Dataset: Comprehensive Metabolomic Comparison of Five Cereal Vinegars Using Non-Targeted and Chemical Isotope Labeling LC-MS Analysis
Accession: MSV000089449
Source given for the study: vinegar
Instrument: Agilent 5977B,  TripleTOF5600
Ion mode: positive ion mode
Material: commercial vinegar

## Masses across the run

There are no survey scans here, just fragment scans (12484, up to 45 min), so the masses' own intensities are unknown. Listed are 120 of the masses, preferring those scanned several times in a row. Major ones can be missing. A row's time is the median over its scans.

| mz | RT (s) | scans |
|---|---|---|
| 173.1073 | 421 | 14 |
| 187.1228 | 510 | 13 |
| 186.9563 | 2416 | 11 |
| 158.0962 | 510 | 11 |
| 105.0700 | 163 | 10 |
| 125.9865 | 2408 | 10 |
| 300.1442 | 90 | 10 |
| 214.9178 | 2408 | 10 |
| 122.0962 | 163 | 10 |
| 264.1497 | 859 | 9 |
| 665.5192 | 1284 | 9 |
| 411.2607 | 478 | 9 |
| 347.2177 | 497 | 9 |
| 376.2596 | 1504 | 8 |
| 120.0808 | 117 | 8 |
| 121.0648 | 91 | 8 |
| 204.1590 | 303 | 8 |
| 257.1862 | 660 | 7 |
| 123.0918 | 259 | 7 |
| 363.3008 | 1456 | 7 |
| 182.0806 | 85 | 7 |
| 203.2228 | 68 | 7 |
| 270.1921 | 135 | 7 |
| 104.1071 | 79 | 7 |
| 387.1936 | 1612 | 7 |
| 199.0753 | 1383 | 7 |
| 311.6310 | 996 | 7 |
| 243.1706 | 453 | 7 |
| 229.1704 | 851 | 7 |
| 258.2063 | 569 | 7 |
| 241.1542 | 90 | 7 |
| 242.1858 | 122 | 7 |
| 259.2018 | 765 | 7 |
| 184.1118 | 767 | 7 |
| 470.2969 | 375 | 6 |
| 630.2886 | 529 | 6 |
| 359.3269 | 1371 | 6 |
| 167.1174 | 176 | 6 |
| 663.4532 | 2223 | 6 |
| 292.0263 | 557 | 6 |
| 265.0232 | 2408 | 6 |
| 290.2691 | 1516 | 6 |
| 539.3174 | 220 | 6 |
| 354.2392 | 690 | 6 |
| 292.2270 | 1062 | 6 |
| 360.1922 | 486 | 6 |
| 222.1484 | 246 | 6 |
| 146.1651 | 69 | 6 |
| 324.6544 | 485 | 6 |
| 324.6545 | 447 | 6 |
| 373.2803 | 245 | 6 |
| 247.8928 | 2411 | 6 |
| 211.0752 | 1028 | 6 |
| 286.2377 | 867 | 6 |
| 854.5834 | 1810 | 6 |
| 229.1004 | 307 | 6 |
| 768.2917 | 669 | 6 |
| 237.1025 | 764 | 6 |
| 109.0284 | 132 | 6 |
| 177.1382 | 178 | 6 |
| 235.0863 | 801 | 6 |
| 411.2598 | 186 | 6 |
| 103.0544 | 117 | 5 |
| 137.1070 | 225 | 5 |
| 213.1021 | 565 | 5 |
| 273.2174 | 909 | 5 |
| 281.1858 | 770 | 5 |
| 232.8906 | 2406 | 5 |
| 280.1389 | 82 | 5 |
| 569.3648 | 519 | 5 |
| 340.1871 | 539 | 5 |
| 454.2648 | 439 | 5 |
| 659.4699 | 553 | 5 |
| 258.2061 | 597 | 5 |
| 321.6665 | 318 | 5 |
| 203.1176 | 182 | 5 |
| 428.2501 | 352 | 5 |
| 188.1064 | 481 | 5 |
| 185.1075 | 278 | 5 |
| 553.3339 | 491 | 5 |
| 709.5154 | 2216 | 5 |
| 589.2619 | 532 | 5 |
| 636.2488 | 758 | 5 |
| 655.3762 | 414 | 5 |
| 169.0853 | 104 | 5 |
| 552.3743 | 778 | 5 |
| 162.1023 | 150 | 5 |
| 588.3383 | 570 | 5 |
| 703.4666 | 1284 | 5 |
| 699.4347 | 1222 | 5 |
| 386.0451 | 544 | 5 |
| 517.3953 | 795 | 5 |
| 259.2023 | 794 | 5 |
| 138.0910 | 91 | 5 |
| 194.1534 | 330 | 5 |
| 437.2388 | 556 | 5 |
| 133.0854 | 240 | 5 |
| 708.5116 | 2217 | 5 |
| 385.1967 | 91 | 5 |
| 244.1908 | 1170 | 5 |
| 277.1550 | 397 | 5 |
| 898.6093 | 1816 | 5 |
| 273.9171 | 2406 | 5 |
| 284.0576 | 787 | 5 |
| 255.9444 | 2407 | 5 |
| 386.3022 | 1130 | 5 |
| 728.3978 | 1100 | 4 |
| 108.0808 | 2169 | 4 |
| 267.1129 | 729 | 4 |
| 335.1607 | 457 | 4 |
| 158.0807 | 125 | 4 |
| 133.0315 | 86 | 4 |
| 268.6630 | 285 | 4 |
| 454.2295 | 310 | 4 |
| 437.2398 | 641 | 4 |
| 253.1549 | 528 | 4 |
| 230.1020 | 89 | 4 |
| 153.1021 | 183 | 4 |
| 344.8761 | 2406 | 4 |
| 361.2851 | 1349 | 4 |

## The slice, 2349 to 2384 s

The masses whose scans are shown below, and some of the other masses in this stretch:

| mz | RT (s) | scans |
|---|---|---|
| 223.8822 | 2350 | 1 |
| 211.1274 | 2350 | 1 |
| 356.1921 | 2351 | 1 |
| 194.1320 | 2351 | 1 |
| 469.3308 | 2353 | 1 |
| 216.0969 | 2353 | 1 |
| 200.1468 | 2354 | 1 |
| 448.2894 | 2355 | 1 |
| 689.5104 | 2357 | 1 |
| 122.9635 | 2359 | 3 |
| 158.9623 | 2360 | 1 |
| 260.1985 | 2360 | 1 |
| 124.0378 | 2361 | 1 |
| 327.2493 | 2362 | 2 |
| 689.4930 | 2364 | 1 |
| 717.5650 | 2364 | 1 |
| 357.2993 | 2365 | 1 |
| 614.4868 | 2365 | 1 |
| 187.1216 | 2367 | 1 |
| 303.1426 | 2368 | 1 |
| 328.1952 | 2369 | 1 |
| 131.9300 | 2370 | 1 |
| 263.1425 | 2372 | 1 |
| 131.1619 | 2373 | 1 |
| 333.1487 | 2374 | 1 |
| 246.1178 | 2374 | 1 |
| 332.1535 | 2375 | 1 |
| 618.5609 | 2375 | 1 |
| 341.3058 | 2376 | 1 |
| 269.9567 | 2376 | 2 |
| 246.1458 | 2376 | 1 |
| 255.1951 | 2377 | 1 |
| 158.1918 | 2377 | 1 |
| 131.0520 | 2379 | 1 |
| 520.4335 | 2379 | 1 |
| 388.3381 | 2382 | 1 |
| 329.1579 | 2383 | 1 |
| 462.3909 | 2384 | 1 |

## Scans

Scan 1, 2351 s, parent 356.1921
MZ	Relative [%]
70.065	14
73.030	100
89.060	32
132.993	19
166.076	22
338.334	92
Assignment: Fragments with one fitting formula: 89.060 C4H9O2+, 70.065 C4H8N+.

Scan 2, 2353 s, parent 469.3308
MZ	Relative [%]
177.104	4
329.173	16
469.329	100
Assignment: Ion formula probably C28H46NaO4+. A better scan would help confirm this.
Structure candidates for C28H46O4 [M+Na]+, most likely first:
- bis(2-propylheptyl) benzene-1,2-dicarboxylate, CCCCCC(CCC)COC(=O)c1ccccc1C(=O)OCC(CCC)CCCCC (0.06)
- bis(5-methyl-2-propan-2-ylhexyl) benzene-1,2-dicarboxylate, CC(C)CCC(COC(=O)c1ccccc1C(=O)OCC(CCC(C)C)C(C)C)C(C)C (0.05)
- bis(3,7-dimethyloctyl) benzene-1,2-dicarboxylate, CC(C)CCCC(C)CCOC(=O)c1ccccc1C(=O)OCCC(C)CCCC(C)C (0.04)
- Didecyl phthalate, CCCCCCCCCCOC(=O)c1ccccc1C(=O)OCCCCCCCCCC (0.03)
- not listed (0.82)
Peaks:
- m/z 329.173 C18H26NaO4+
- m/z 469.329 C28H46NaO4+ precursor

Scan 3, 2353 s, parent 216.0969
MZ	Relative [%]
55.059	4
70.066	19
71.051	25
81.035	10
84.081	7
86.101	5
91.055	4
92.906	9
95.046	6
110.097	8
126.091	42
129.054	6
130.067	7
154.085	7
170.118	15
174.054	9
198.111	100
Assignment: Fragments with one fitting formula: 84.081 C5H10N+.

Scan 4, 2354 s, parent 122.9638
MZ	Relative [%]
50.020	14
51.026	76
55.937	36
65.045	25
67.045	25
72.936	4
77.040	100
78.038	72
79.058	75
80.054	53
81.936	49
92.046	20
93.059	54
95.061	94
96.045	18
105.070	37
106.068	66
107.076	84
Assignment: Unknown.

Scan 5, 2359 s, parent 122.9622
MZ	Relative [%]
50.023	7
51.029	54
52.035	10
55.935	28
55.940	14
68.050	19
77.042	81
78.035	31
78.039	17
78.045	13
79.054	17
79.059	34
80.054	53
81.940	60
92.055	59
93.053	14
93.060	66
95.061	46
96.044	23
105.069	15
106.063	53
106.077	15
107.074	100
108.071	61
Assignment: No annotation.

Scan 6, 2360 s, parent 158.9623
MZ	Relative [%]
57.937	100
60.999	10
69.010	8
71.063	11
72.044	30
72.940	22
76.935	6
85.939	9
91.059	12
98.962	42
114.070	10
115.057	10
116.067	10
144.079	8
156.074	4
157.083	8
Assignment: Not annotated.

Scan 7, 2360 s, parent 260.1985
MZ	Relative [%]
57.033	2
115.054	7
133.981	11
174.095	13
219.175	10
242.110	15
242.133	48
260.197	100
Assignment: Fragments with one fitting formula: 57.033 C3H5O+.

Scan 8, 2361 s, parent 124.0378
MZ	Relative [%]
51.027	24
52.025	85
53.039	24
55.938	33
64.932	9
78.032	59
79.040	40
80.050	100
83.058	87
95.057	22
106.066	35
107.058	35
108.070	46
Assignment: Precursor loses CH2O2 to 78.032. Fragments with one fitting formula: 79.040 C2H7O3+, 53.039 C4H5+.

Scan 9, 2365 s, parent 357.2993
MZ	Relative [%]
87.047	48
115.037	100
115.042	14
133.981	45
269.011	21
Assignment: Ion formula probably C21H41O4+.

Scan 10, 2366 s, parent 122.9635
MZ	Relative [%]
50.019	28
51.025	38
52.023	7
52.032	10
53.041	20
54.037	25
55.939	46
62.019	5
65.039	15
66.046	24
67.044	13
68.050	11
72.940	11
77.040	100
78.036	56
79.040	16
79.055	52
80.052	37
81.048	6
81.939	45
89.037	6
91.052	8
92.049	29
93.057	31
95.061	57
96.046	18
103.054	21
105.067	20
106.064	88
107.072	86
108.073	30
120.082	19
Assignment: Not annotated.

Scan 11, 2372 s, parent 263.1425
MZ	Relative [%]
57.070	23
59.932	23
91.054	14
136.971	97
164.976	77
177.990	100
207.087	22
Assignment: Fragments with one fitting formula: 91.054 C7H7+, 57.070 C4H9+.

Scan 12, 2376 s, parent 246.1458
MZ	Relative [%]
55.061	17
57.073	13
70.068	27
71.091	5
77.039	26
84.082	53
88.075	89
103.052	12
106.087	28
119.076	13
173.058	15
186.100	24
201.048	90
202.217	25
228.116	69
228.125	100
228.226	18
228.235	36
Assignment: Fragments with one fitting formula: 106.087 C4H12NO2+, 88.075 C4H10NO+, 77.039 C6H5+.

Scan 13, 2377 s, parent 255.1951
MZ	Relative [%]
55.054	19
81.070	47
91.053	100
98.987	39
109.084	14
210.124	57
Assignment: Ion formula probably C15H27O3+.
Structure candidates for C15H26O3 [M+H]+, most likely first:
- CC1(CO)CC2C(CO)CCC3OC3(C)CCC21 (0.16)
- Agripilol C, CC(CO)C1CCC(C)(O)C2CCC(CO)=CC12 (0.07)
- CC(C)=CCCC(=CCCCC1OC(C)O1)CO (0.07)
- 3beta,13-Dihydroxyledol, CC1C(O)CC2C1C1C(CCC2(C)O)C1(C)CO (0.04)
- 1-(1,9-dioxaspiro[5.5]undecan-4-yl)-3-methylpentan-1-one, CCC(C)CC(=O)C1CCOC2(CCOCC2)C1 (0.03)
- not listed (0.63)
Peaks:
- m/z 55.054 C4H7+
- m/z 81.070 C6H9+
- m/z 91.053 C7H7+

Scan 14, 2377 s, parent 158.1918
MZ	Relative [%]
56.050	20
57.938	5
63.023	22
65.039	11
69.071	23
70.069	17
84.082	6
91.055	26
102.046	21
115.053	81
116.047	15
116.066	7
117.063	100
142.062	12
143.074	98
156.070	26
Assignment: Not annotated.

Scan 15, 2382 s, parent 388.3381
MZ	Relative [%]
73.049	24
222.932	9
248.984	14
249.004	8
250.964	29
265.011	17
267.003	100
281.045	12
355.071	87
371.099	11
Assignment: Reads as siloxane background ion.

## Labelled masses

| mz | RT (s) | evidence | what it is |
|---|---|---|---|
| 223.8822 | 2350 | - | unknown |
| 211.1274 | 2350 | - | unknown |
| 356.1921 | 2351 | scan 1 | unknown |
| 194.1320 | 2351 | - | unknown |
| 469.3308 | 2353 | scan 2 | tentatively C28H46NaO4+ |
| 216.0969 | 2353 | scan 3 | unknown |
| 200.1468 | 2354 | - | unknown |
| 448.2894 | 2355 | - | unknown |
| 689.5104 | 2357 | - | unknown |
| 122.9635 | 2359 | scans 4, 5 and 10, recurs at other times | unknown (perhaps background, or a peak's tail) |
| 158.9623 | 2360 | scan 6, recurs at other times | unknown (perhaps background, or a peak's tail) |
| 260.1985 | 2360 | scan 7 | unknown |
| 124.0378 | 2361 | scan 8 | unknown |
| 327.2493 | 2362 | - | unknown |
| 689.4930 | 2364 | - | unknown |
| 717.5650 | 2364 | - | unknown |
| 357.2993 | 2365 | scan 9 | tentatively C21H41O4+ |
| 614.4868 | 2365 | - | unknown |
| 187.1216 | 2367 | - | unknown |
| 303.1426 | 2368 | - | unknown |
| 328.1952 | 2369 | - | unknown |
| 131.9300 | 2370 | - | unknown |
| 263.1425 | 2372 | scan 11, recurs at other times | unknown (perhaps background, or a peak's tail) |
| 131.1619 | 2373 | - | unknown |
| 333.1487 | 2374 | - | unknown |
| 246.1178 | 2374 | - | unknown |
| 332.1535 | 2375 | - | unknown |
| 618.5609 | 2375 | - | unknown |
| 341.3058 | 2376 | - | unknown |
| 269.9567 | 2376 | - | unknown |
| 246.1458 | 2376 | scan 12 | unknown |
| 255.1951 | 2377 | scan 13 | tentatively C15H27O3+ |
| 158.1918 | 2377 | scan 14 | unknown |
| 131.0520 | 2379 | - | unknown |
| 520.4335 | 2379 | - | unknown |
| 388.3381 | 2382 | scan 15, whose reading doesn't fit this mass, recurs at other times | unknown (perhaps background, or a peak's tail) |
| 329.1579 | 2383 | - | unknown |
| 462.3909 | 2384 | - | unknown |